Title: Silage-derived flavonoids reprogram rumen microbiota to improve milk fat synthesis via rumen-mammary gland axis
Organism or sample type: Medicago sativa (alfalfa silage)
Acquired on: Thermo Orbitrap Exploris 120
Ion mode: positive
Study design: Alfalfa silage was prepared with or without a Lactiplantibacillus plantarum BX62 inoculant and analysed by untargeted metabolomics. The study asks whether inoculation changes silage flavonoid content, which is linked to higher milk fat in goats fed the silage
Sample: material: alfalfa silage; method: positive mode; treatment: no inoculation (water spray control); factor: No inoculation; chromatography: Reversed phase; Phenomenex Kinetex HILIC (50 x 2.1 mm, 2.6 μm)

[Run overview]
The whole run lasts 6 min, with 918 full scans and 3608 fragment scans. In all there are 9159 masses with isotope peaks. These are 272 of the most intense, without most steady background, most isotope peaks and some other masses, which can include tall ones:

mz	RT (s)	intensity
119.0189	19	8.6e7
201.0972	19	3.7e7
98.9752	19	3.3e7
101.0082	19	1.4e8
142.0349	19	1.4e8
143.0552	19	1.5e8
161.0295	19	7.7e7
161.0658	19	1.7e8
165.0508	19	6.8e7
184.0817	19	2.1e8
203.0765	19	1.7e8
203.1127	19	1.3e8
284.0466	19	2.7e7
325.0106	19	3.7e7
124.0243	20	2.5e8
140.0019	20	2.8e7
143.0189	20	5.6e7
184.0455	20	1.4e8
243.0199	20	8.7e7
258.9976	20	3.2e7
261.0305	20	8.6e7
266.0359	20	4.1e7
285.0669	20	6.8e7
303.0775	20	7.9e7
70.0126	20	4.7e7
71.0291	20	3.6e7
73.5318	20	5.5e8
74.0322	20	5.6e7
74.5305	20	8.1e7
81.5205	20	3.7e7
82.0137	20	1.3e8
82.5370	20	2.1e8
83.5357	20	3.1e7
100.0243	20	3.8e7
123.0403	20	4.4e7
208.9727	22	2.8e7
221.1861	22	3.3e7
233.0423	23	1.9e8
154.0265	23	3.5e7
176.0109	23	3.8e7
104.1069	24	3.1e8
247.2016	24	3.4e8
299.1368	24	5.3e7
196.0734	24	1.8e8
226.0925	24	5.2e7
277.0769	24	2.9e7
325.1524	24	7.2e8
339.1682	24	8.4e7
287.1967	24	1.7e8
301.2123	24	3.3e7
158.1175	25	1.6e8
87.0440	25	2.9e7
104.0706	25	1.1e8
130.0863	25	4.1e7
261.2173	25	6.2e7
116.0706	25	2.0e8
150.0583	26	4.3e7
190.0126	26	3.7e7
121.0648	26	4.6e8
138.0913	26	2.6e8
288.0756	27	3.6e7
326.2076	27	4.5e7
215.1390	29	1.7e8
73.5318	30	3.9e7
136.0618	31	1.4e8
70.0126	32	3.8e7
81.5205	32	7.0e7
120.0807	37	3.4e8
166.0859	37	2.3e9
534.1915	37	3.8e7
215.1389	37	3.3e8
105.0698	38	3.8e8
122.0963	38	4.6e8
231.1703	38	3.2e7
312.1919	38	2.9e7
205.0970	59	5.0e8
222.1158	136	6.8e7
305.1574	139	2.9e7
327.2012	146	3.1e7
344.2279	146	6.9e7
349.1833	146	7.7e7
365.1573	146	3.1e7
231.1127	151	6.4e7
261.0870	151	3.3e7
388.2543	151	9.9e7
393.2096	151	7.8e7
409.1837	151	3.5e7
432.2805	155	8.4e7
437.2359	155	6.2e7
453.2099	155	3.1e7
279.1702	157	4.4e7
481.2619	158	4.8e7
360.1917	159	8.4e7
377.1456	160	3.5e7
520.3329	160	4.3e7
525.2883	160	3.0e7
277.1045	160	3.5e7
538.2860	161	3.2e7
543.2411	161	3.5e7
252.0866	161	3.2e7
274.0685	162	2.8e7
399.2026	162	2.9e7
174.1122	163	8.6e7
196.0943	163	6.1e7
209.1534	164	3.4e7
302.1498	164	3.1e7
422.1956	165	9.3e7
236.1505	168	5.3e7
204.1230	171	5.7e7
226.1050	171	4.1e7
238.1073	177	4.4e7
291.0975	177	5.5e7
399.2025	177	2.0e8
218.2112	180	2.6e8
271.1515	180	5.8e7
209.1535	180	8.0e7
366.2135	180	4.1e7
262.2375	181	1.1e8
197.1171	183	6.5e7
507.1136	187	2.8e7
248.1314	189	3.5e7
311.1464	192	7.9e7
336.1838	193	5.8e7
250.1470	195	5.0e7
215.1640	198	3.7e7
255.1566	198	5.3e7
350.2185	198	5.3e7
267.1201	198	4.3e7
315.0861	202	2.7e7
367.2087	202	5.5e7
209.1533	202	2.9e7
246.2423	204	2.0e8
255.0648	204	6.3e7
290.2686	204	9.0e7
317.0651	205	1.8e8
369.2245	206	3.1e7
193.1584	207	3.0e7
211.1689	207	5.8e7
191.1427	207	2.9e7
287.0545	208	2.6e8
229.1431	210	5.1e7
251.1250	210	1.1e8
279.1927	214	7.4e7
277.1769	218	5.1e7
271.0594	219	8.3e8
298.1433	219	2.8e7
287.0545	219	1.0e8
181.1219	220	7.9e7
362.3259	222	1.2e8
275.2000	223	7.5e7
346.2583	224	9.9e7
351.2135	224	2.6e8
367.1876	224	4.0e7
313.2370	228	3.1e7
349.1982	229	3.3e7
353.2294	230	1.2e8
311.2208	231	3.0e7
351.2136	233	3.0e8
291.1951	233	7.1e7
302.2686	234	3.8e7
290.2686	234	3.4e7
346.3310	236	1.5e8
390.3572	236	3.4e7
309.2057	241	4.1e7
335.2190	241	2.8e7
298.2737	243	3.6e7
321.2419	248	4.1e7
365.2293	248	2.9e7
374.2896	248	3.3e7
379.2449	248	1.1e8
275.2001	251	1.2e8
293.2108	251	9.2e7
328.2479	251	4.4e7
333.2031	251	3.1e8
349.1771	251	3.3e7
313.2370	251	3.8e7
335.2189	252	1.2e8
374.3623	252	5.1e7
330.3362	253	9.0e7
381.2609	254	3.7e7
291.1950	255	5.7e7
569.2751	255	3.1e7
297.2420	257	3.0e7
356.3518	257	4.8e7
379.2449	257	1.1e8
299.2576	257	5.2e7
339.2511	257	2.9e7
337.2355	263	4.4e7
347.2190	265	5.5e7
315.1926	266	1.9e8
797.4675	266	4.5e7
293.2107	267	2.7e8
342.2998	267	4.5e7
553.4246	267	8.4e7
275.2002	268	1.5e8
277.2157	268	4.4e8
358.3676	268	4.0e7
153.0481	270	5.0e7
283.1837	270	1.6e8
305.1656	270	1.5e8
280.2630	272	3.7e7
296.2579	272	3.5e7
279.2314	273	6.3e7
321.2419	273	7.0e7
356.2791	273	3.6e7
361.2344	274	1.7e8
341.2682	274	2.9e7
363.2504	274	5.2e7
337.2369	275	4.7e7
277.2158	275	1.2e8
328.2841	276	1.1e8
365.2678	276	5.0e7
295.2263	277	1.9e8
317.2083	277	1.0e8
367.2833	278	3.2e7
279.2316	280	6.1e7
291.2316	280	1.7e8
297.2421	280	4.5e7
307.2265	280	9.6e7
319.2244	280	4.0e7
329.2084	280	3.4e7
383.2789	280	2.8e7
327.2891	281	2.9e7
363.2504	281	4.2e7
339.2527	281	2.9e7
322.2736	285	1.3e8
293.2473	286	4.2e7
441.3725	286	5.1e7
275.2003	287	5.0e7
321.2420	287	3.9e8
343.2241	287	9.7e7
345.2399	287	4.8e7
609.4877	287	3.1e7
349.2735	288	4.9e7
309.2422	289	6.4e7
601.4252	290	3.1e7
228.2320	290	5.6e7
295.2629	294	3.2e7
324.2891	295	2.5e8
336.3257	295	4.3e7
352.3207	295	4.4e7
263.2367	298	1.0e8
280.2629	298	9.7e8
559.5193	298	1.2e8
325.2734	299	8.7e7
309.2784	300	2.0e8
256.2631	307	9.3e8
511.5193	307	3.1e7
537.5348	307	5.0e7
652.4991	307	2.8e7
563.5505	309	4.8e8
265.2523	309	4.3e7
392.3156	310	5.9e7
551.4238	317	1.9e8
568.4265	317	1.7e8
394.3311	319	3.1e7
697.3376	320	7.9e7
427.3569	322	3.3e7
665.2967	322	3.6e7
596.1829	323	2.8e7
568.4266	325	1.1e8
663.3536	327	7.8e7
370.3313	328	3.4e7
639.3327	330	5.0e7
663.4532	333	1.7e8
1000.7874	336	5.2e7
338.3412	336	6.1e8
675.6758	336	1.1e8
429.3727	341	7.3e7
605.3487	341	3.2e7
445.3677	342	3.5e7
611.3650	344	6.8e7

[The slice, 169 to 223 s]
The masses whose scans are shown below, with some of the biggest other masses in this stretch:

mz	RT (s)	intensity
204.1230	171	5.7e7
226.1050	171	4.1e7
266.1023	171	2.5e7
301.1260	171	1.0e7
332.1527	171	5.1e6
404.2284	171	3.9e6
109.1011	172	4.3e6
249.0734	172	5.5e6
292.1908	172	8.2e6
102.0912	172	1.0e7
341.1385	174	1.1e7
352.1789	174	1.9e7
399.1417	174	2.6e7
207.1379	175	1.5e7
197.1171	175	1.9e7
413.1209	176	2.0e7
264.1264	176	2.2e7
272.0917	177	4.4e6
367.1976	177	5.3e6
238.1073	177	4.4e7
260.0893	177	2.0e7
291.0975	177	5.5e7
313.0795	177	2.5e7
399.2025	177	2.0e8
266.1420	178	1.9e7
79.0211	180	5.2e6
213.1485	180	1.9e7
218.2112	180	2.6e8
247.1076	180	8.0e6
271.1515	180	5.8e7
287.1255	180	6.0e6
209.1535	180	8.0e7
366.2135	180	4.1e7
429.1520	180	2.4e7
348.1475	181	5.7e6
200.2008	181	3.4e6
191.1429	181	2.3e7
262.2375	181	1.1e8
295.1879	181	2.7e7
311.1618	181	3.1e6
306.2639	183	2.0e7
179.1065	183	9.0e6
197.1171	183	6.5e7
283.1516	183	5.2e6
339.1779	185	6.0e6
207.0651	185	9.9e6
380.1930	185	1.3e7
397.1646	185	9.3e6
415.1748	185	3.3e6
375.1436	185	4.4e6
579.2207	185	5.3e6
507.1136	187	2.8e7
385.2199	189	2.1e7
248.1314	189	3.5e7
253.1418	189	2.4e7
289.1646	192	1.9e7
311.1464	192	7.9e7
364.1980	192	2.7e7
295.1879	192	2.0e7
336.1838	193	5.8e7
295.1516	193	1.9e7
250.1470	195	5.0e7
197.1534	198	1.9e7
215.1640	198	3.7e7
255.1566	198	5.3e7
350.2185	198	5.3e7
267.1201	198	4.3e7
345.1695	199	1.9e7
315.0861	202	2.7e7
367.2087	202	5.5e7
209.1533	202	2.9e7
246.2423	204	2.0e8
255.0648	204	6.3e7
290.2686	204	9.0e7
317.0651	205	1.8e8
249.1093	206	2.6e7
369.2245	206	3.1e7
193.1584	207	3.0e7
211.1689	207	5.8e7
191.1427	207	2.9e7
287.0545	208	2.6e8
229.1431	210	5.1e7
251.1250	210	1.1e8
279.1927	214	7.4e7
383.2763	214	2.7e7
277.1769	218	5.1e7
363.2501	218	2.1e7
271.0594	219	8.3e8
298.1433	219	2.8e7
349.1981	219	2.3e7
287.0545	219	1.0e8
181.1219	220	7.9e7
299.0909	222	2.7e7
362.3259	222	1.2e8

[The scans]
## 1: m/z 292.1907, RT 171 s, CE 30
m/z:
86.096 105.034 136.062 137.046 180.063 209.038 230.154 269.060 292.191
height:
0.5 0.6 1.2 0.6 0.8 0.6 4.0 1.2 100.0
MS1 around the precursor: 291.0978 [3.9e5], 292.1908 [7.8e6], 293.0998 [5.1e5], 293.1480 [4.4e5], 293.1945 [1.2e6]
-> Fragments with one fitting formula: 86.096 C5H12N+.

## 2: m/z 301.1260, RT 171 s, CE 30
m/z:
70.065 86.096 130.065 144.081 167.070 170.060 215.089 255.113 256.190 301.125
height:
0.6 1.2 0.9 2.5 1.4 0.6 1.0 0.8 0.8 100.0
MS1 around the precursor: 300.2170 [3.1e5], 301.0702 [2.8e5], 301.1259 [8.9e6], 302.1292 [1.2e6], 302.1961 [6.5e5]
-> Fragments with one fitting formula: 144.081 C10H10N+, 130.065 C9H8N+, 86.096 C5H12N+, 70.065 C4H8N+. Often a marker: 130.065 (indole methylene), 86.096 (leucine or isoleucine immonium), 70.065 (proline immonium); isomers are possible.

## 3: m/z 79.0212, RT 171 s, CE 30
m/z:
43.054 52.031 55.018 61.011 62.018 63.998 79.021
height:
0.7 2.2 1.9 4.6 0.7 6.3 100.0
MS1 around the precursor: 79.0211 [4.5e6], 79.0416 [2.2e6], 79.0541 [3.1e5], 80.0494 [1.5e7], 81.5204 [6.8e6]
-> Likely Dimethyl sulfoxide, C[S+](C)[O-] (C2H6OS, [M+H]+).
Structure candidates for C2H6OS [M+H]+, most likely first:
  Dimethyl sulfoxide, C[S+](C)[O-], p=0.84
  2-Mercaptoethanol, OCCS, p=0.09
  something else, p=0.07
Assigned peaks:
  79.021 = precursor
  61.011 = C2H5S+ (loss of H2O)

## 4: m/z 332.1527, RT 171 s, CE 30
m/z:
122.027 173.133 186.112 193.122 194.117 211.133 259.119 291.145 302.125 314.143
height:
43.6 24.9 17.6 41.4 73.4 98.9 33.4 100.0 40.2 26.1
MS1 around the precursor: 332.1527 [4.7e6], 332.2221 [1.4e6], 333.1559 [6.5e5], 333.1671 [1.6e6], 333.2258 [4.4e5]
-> Precursor loses H2O to 314.143. Fragments with one fitting formula: 173.133 C13H17+.

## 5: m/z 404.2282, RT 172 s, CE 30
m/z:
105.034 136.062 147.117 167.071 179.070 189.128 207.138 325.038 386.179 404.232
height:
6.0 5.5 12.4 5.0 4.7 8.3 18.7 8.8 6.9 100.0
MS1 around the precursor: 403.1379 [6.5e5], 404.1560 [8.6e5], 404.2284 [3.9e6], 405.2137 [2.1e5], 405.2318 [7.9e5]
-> Fragments with one fitting formula: 147.117 C11H15+, 136.062 C5H6N5+. Often a marker: 136.062 (protonated adenine); isomers are possible.

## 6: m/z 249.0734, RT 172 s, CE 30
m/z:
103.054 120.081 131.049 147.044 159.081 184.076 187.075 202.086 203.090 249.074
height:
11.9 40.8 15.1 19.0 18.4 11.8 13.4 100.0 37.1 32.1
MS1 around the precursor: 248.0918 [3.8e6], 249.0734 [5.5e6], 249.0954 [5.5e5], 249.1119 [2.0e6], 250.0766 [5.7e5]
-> Fragments with one fitting formula: 103.054 C8H7+.

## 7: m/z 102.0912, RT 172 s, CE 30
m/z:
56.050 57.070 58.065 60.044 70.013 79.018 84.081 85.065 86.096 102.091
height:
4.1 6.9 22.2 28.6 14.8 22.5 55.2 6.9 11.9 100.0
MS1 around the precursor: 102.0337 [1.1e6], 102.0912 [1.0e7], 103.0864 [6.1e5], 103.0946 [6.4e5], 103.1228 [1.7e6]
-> Ion formula C5H12NO+; adduct and structure open.
Assigned peaks:
  102.091 = precursor
  85.065 = C5H9O+ (loss of NH3)
  84.081 = C5H10N+ (loss of H2O)
  60.044 = C2H6NO+ (loss of C3H6)
  58.065 = C3H8N+ (loss of C2H4O)
  57.070 = C4H9+ (loss of CH3NO)
  56.050 = C3H6N+ (loss of C2H6O)

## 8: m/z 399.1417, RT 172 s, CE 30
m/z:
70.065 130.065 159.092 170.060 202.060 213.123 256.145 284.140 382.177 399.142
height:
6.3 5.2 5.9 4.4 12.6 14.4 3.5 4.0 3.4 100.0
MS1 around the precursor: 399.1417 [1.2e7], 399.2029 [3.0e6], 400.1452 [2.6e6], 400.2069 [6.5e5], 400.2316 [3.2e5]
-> Fragments with one fitting formula: 159.092 C10H11N2+, 130.065 C9H8N+, 70.065 C4H8N+. Often a marker: 159.092 (tryptophan immonium), 130.065 (indole methylene), 70.065 (proline immonium); isomers are possible.

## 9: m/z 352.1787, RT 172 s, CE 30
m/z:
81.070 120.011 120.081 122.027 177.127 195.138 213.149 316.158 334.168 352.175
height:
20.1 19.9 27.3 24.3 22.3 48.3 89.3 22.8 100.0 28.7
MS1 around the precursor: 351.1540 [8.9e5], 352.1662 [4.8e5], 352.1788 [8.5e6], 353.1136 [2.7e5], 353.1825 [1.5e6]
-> Likely formula C15H29NO6S ([M+H]+, ion C15H30NO6S+). Likely class: Carboxylic acids and derivatives.
Assigned peaks:
  334.168 = C15H28NO5S+ (loss of H2O)
  316.158 = C15H26NO4S+ (loss of 2 H2O)
  213.149 = C12H21O3+
  195.138 = C12H19O2+
  177.127 = C12H17O+
  122.027 = C3H8NO2S+
  120.081 = C8H10N+
  120.011 = C3H6NO2S+
  81.070 = C6H9+

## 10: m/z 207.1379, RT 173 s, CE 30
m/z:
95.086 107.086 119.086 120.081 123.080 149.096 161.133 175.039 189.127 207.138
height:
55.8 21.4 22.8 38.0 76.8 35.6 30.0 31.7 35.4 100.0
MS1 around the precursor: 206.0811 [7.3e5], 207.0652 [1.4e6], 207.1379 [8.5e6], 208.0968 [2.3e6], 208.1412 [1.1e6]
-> Precursor loses H2O to 189.127, CH2O2 to 161.133. Fragments with one fitting formula: 161.133 C12H17+, 149.096 C10H13O+, 123.080 C8H11O+, 119.086 C9H11+, 107.086 C8H11+, 95.086 C7H11+.

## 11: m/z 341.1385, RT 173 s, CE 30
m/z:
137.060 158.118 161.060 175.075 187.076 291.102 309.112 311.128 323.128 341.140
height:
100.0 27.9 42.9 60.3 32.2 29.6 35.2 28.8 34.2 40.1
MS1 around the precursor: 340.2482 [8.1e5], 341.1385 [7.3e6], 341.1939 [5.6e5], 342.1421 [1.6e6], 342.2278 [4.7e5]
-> Ion formula C20H21O5+; adduct and structure open.
Assigned peaks:
  341.140 = precursor
  323.128 = C20H19O4+ (loss of H2O)
  311.128 = C19H19O4+ (loss of CH2O)
  309.112 = C19H17O4+ (loss of CH4O)
  291.102 = C19H15O3+
  187.076 = C12H11O2+
  175.075 = C11H11O2+
  161.060 = C10H9O2+
  137.060 = C8H9O2+

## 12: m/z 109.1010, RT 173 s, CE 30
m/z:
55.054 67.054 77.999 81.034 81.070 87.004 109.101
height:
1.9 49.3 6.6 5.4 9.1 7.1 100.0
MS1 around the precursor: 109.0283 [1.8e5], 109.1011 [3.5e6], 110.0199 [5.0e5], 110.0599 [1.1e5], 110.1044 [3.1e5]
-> Ion formula C8H13+; adduct and structure open.
Assigned peaks:
  109.101 = precursor
  81.070 = C6H9+ (loss of C2H4)
  67.054 = C5H7+ (loss of C3H6)

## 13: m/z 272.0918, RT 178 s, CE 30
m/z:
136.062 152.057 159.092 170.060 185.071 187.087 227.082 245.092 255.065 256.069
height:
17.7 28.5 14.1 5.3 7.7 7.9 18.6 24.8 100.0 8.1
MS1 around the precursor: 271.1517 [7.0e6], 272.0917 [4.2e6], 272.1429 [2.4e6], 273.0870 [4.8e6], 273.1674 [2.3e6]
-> Ion formula probably C15H14NO4+. The spectrum may be mixed.

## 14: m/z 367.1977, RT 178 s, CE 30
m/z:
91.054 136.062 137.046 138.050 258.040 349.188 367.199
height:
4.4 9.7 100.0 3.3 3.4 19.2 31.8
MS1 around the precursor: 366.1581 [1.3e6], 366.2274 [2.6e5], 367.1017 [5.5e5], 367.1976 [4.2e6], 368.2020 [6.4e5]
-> Precursor loses H2O to 349.188. Candidate ion formulas, none certain: C17H27N4O5+, score 0.62. Top candidate: [M+H]+ of C17H26N4O5. Assuming C17H27N4O5+: fragments: 349.188 C17H25N4O4+, 137.046 C5H5N4O+, 91.054 C7H7+.

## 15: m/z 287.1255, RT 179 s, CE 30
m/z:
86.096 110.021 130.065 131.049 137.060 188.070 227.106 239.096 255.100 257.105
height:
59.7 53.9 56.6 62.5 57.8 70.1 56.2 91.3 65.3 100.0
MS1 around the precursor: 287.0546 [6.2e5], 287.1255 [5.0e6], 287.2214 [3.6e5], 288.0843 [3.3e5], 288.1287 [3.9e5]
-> Precursor loses CH4O to 255.100. Fragments with one fitting formula: 137.060 C8H9O2+, 130.065 C9H8N+, 86.096 C5H12N+. Often a marker: 130.065 (indole methylene), 86.096 (leucine or isoleucine immonium); isomers are possible.

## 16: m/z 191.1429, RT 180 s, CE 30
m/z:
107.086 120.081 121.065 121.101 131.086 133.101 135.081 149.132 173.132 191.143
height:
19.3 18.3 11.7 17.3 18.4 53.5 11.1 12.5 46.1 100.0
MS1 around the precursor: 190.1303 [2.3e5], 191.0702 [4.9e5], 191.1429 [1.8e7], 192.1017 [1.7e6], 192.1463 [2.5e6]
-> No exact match. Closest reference: Dihydrojasmonic Acid, CCCCCC1C(=O)CCC1CC(=O)O ([M+H-2H2O]+ 177.1274), shifted by +14.0157 (+CH2). Ion formula C13H19O+. Probably one more CH2 (methylated form or homolog); the site is not known. The link is tentative.
Assigned peaks:
  191.143 = precursor
  173.132 = C13H17+ (loss of H2O)
  149.132 = C11H17+ (loss of C2H2O)
  135.081 = C9H11O+ (loss of C4H8)
  133.101 = C10H13+ (loss of C3H6O)
  131.086 = C10H11+ (loss of C3H8O)
  121.101 = C9H13+ (loss of C4H6O)
  121.065 = C8H9O+ (loss of C5H10)
  107.086 = C8H11+ (loss of C5H8O)

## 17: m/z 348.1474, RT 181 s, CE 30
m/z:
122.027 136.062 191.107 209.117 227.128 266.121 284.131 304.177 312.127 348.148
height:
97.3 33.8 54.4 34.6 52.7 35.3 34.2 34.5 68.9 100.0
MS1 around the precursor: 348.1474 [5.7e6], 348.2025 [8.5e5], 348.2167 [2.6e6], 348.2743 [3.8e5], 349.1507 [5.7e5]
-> Likely formula C15H25NO6S ([M+H]+, ion C15H26NO6S+).
Structure candidates for C15H25NO6S [M+H]+, most likely first:
  NC(CSC(C=CCCCCCCC(=O)O)CC(=O)O)C(=O)O (in silico), p=0.06
  NC(CSC1CC(=O)OC1CCCCCCCC(=O)O)C(=O)O (in silico), p=0.04
  something else, p=0.90
Assigned peaks:
  348.148 = precursor
  312.127 = C15H22NO4S+ (loss of 2 H2O)
  284.131 = C14H22NO3S+ (loss of CH2O2 + H2O)
  266.121 = C14H20NO2S+
  227.128 = C12H19O4+
  209.117 = C12H17O3+
  191.107 = C12H15O2+
  122.027 = C3H8NO2S+

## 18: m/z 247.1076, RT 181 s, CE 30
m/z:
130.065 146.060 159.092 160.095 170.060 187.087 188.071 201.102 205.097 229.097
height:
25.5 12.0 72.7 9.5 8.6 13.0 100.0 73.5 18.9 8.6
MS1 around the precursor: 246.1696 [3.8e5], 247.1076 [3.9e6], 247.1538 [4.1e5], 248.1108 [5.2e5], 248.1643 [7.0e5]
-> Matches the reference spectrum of N-Acetyltryptophan. Formula C13H14N2O3, ion [M+H]+, structure CC(O)=NC(Cc1c[nH]c2ccccc12)C(=O)O.
Assigned peaks:
  229.097 = C13H13N2O2+ (loss of H2O)
  205.097 = C11H13N2O2+ (loss of C2H2O)
  201.102 = C12H13N2O+ (loss of CH2O2)
  188.071 = C11H10NO2+ from *C(Cc1c[nH]c2ccccc12)C(=O)O
  187.087 = C11H11N2O+ (loss of C2H4O2)
  170.060 = C11H8NO+ (loss of C2H7NO2)
  159.092 = C10H11N2+ tryptophan immonium
  146.060 = C9H8NO+
  130.065 = C9H8N+ indolylmethyl (quinolinium)

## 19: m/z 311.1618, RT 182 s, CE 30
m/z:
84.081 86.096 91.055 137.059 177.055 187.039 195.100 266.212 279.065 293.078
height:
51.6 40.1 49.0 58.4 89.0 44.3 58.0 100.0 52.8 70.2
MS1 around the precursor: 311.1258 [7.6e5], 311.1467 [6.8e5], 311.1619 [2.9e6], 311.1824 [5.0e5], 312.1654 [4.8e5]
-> Fragments with one fitting formula: 91.055 C7H7+, 86.096 C5H12N+, 84.081 C5H10N+. Often a marker: 91.055 (benzyl or tropylium), 86.096 (leucine or isoleucine immonium), 84.081 (lysine or pipecolate immonium); isomers are possible.

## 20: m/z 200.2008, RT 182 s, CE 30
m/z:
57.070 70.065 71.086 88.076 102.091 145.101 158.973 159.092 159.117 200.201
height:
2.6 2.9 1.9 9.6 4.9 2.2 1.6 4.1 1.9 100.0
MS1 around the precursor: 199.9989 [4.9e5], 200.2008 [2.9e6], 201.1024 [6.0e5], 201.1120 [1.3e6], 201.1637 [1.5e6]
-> Likely formula C12H25NO ([M+H]+, ion C12H26NO+).
Structure candidates for C12H25NO [M+H]+, most likely first:
  4-octylmorpholine, CCCCCCCCN1CCOCC1, p=0.30
  Dodecanamide, CCCCCCCCCCCC(N)=O, p=0.05
  4-(5-methylheptyl)morpholine, CCC(C)CCCCN1CCOCC1, p=0.04
  something else, p=0.61
Assigned peaks:
  200.201 = precursor
  102.091 = C5H12NO+ (loss of C7H14)
  88.076 = C4H10NO+
  71.086 = C5H11+
  70.065 = C4H8N+
  57.070 = C4H9+

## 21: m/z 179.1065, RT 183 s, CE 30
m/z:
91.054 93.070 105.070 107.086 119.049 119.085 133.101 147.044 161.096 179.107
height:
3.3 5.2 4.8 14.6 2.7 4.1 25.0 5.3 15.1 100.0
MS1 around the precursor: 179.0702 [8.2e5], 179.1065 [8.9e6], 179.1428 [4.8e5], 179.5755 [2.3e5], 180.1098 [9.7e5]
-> Ion formula C11H15O2+; adduct and structure open.
Assigned peaks:
  179.107 = precursor
  161.096 = C11H13O+ (loss of H2O)
  133.101 = C10H13+ (loss of CH2O2)
  119.085 = C9H11+ (loss of C2H4O2)
  119.049 = C8H7O+ (loss of C3H8O)
  107.086 = C8H11+ (loss of C3H4O2)
  105.070 = C8H9+ (loss of C3H6O2)
  93.070 = C7H9+ (loss of C4H6O2)
  91.054 = C7H7+ (loss of C4H8O2)

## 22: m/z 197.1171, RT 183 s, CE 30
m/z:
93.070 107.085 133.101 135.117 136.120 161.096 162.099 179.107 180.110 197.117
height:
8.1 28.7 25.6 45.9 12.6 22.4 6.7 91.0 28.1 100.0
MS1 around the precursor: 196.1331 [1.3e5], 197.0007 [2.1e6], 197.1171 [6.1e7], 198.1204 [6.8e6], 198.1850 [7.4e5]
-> Neutral formula C11H16O3 ([M+H]+); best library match Loliolide, SMILES CC1(C)CC(O)CC2(C)OC(=O)C=C12. A positional isomer or stereoisomer could give the same spectrum.
Assigned peaks:
  197.117 = precursor
  179.107 = C11H15O2+ (loss of H2O)
  161.096 = C11H13O+ (loss of 2 H2O)
  135.117 = C10H15+ (loss of CH2O3)
  133.101 = C10H13+ (loss of CH2O2 + H2O)
  107.085 = C8H11+ (loss of C3H6O3)
  93.070 = C7H9+

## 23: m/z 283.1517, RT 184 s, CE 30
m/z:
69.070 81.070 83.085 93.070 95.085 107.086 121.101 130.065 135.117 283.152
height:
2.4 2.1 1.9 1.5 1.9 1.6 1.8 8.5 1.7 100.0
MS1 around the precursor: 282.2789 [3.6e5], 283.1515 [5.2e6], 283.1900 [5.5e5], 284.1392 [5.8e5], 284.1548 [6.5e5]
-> Fragments with one fitting formula: 130.065 C9H8N+, 121.101 C9H13+, 107.086 C8H11+, 95.085 C7H11+, 93.070 C7H9+, 83.085 C6H11+, 81.070 C6H9+, 69.070 C5H9+. Often a marker: 130.065 (indole methylene); isomers are possible.

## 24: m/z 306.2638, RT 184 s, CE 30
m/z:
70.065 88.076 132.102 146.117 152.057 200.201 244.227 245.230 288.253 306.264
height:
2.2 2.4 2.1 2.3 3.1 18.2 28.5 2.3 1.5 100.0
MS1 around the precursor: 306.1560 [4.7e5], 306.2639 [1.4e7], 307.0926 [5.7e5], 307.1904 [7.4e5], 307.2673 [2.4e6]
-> [M+H]+ of C16H35NO4; best candidate, uncertain: 2-[2-[2-(2-hydroxyethoxy)ethyl-octylamino]ethoxy]ethanol, CCCCCCCCN(CCOCCO)CCOCCO.
Structure candidates for C16H35NO4 [M+H]+, most likely first:
  2-[2-[2-(2-hydroxyethoxy)ethyl-octylamino]ethoxy]ethanol, CCCCCCCCN(CCOCCO)CCOCCO, p=0.58
  something else, p=0.42
Assigned peaks:
  306.264 = precursor
  288.253 = C16H34NO3+ (loss of H2O)
  244.227 = C14H30NO2+ (loss of C2H6O2)
  200.201 = C12H26NO+
  146.117 = C7H16NO2+
  132.102 = C6H14NO2+
  88.076 = C4H10NO+
  70.065 = C4H8N+

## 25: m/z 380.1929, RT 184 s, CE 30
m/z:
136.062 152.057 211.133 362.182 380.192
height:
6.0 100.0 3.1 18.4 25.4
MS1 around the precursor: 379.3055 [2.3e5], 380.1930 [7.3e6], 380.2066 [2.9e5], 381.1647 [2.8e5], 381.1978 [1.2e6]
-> Ion formula probably C17H26N5O5+.
Assigned peaks:
  380.192 = precursor
  362.182 = C17H24N5O4+ (loss of H2O)
  152.057 = C5H6N5O+
  136.062 = C5H6N5+

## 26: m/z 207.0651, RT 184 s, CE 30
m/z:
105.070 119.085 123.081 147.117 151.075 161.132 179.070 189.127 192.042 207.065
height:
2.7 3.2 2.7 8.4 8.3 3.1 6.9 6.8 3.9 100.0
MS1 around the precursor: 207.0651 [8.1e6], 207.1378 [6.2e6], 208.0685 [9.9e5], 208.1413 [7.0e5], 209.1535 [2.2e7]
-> Precursor loses CO to 179.070. Fragments with one fitting formula: 119.085 C9H11+, 105.070 C8H9+.

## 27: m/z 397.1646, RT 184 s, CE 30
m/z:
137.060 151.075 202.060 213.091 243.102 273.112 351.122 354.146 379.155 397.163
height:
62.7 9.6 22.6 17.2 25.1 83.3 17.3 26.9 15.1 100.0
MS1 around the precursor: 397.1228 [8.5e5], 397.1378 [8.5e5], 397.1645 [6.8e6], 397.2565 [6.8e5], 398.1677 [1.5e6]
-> Ion formula C23H25O6+; adduct and structure open.
Assigned peaks:
  397.163 = precursor
  379.155 = C23H23O5+ (loss of H2O)
  354.146 = C21H22O5+•
  351.122 = C21H19O5+ (loss of C2H6O)
  273.112 = C16H17O4+
  243.102 = C15H15O3+
  213.091 = C14H13O2+
  151.075 = C9H11O2+
  137.060 = C8H9O2+

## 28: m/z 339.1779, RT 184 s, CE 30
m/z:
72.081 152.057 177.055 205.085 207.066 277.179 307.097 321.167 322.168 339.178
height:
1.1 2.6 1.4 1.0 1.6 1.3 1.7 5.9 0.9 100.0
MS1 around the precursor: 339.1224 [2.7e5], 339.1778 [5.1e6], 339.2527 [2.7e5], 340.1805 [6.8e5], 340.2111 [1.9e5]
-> Precursor loses H2O to 321.167. Fragments with one fitting formula: 72.081 C4H10N+.

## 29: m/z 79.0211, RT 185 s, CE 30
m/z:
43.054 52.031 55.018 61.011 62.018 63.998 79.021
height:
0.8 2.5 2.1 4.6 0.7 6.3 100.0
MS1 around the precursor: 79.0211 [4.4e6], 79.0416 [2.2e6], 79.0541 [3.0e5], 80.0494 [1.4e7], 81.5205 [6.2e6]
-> Likely Dimethyl sulfoxide, C[S+](C)[O-] (C2H6OS, [M+H]+).
Structure candidates for C2H6OS [M+H]+, most likely first:
  Dimethyl sulfoxide, C[S+](C)[O-], p=0.84
  2-Mercaptoethanol, OCCS, p=0.09
  something else, p=0.07
Assigned peaks:
  79.021 = precursor
  61.011 = C2H5S+ (loss of H2O)

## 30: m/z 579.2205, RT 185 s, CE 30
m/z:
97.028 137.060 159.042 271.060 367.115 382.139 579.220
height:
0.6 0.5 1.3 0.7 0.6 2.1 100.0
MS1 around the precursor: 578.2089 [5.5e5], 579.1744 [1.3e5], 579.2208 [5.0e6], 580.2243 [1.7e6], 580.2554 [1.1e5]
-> [M+Na]+ of C30H36O10; a weak lead is COc1cc(CC2COC(c3ccc(OC(CO)C(O)c4ccc(O)c(OC)c4)c(OC)c3)C2CO)ccc1O or something close to it.
Structure candidates for C30H36O10 [M+Na]+, most likely first:
  COc1cc(CC2COC(c3ccc(OC(CO)C(O)c4ccc(O)c(OC)c4)c(OC)c3)C2CO)ccc1O, p=0.19
  COc1cc(C(O)C(CO)Oc2ccc(C3Oc4c(OC)cc(CCCO)cc4C3CO)cc2OC)ccc1O, p=0.07
  COc1cc(C(O)C(CO)Oc2ccc(CC3COC(c4ccc(O)c(OC)c4)C3CO)cc2OC)ccc1O, p=0.06
  something else, p=0.68
Assigned peaks:
  579.220 = precursor
  382.139 = C20H23NaO6+•
  367.115 = C19H20NaO6+
  271.060 = C15H11O5+
  159.042 = C8H8NaO2+
  137.060 = C8H9O2+
  97.028 = C5H5O2+

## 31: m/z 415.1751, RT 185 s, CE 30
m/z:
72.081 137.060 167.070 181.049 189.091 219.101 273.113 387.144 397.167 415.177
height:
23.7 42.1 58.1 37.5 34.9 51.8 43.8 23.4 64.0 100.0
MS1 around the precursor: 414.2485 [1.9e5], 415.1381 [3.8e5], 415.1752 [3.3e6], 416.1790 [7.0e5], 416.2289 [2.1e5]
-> Precursor loses C2H4 to 387.144. Fragments with one fitting formula: 72.081 C4H10N+. Candidate ion formulas, none certain: C24H23N4O3+, score 0.11.

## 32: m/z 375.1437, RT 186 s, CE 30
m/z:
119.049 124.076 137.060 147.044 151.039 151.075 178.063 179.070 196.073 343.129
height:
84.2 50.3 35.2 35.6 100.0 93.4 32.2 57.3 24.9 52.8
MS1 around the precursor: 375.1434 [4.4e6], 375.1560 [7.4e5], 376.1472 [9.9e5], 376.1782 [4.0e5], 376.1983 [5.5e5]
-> Fragments with one fitting formula: 124.076 C7H10NO+.

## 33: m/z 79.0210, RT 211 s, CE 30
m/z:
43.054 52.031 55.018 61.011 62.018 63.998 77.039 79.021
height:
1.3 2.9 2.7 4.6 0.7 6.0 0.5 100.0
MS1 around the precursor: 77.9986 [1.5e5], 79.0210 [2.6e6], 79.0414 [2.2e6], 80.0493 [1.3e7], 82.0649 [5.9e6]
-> Likely Dimethyl sulfoxide, C[S+](C)[O-] (C2H6OS, [M+H]+). Likely class: Sulfoxides.
Structure candidates for C2H6OS [M+H]+, most likely first:
  Dimethyl sulfoxide, C[S+](C)[O-], p=0.84
  2-Mercaptoethanol, OCCS, p=0.09
  something else, p=0.07
Assigned peaks:
  79.021 = precursor
  61.011 = C2H5S+ (loss of H2O)

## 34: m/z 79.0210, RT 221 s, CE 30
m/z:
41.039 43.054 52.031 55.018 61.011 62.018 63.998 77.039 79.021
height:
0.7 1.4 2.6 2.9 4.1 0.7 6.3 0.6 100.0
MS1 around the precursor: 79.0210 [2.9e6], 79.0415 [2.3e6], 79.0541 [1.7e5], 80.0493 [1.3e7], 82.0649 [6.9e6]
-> Likely Dimethyl sulfoxide, C[S+](C)[O-] (C2H6OS, [M+H]+).
Structure candidates for C2H6OS [M+H]+, most likely first:
  Dimethyl sulfoxide, C[S+](C)[O-], p=0.84
  2-Mercaptoethanol, OCCS, p=0.09
  something else, p=0.07
Assigned peaks:
  79.021 = precursor
  61.011 = C2H5S+ (loss of H2O)

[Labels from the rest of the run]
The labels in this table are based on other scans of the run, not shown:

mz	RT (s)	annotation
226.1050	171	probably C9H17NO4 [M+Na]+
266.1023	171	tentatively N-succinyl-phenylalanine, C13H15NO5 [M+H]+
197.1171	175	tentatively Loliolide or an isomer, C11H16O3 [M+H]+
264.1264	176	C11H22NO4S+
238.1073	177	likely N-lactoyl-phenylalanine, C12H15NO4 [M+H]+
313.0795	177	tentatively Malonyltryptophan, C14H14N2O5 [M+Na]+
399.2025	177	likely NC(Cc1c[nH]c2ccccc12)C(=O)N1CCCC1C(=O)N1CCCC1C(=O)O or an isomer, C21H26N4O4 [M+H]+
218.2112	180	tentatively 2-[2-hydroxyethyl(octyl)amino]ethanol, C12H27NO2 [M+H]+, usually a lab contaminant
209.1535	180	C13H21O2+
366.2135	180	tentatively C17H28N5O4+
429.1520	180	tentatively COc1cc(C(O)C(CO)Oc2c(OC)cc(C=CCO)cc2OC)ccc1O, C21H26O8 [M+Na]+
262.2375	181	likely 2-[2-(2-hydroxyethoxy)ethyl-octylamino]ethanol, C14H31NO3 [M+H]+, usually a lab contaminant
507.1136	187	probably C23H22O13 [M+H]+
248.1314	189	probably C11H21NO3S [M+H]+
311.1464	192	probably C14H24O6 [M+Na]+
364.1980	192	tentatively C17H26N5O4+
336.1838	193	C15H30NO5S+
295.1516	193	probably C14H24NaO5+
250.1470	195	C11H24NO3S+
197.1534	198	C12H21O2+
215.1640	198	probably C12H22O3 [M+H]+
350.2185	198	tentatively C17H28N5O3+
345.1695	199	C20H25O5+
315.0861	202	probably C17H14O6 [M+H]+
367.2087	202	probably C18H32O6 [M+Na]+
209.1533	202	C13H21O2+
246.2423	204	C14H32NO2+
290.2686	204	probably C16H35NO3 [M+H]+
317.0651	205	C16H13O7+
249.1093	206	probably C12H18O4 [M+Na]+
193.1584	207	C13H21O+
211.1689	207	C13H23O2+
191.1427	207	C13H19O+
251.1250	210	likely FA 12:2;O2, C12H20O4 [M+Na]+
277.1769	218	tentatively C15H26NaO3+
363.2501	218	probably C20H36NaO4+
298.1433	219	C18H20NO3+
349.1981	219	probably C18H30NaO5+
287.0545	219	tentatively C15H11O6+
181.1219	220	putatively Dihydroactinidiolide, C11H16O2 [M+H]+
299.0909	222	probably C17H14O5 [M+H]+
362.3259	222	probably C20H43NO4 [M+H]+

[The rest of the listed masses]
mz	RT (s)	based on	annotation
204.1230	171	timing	probably [M+H]+ of the molecule that gives 226.1050 (C9H17NO4)
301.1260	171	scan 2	unknown
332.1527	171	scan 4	unknown
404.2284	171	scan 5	unknown
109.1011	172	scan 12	C8H13+
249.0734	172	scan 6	unknown
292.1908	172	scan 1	unknown
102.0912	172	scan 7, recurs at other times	C5H12NO+ (perhaps background, or a peak's tail)
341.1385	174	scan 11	C20H21O5+
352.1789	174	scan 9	probably C15H29NO6S [M+H]+
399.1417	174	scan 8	unknown
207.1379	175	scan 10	unknown
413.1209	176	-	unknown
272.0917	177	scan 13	tentatively C15H14NO4+ (the spectrum may be mixed)
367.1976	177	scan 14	unknown
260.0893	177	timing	probably [M+Na]+ of the molecule that gives 238.1073 (likely N-lactoyl-phenylalanine)
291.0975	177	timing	probably [M+H]+ of the molecule that gives 313.0795 (tentatively Malonyltryptophan)
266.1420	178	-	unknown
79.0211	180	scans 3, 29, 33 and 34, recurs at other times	likely Dimethyl sulfoxide, C2H6OS [M+H]+, usually a lab contaminant (perhaps background, or a peak's tail)
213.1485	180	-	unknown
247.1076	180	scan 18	putatively N-Acetyltryptophan, C13H14N2O3 [M+H]+
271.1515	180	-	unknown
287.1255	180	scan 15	unknown
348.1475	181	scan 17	probably C15H25NO6S [M+H]+
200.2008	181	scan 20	probably C12H25NO [M+H]+
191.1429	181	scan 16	C13H19O+
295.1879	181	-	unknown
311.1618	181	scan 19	unknown
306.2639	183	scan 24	tentatively 2-[2-[2-(2-hydroxyethoxy)ethyl-octylamino]ethoxy]ethanol, C16H35NO4 [M+H]+, usually a lab contaminant
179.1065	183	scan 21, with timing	probably [M+H-H2O]+ of the molecule that gives 197.1171 (putatively Loliolide)
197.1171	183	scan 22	putatively Loliolide, C11H16O3 [M+H]+
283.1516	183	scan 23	unknown
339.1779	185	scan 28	unknown
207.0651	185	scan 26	unknown
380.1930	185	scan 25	tentatively C17H26N5O5+
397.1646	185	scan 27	C23H25O6+
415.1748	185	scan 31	unknown
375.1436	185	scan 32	unknown
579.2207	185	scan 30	tentatively COc1cc(CC2COC(c3ccc(OC(CO)C(O)c4ccc(O)c(OC)c4)c(OC)c3)C2CO)ccc1O or an isomer, C30H36O10 [M+Na]+
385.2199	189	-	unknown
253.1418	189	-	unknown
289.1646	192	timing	probably [M+H]+ of the molecule that gives 311.1464 (C14H24O6)
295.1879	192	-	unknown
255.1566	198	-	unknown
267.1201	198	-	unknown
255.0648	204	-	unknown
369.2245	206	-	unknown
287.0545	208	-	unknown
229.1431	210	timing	probably [M+H]+ of the molecule that gives 251.1250 (likely FA 12:2;O2)
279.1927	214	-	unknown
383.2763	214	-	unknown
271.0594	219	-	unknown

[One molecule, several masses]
- At 171 s, 2 masses probably come from one molecule, C9H17NO4: 226.1050 [M+Na]+ and 204.1230 [M+H]+.
- At 177 s, 2 masses probably come from one molecule, likely N-lactoyl-phenylalanine (C12H15NO4): 238.1073 [M+H]+ and 260.0893 [M+Na]+.
- At 177 s, 2 masses probably come from one molecule, tentatively Malonyltryptophan (C14H14N2O5): 313.0795 [M+Na]+ and 291.0975 [M+H]+.
- At 183 s, 2 masses probably come from one molecule, putatively Loliolide (C11H16O3): 197.1171 [M+H]+ and 179.1065 [M+H-H2O]+.
- At 192 s, 2 masses probably come from one molecule, C14H24O6: 311.1464 [M+Na]+ and 289.1646 [M+H]+.
- At 210 s, 2 masses probably come from one molecule, likely FA 12:2;O2 (C12H20O4): 251.1250 [M+Na]+ and 229.1431 [M+H]+.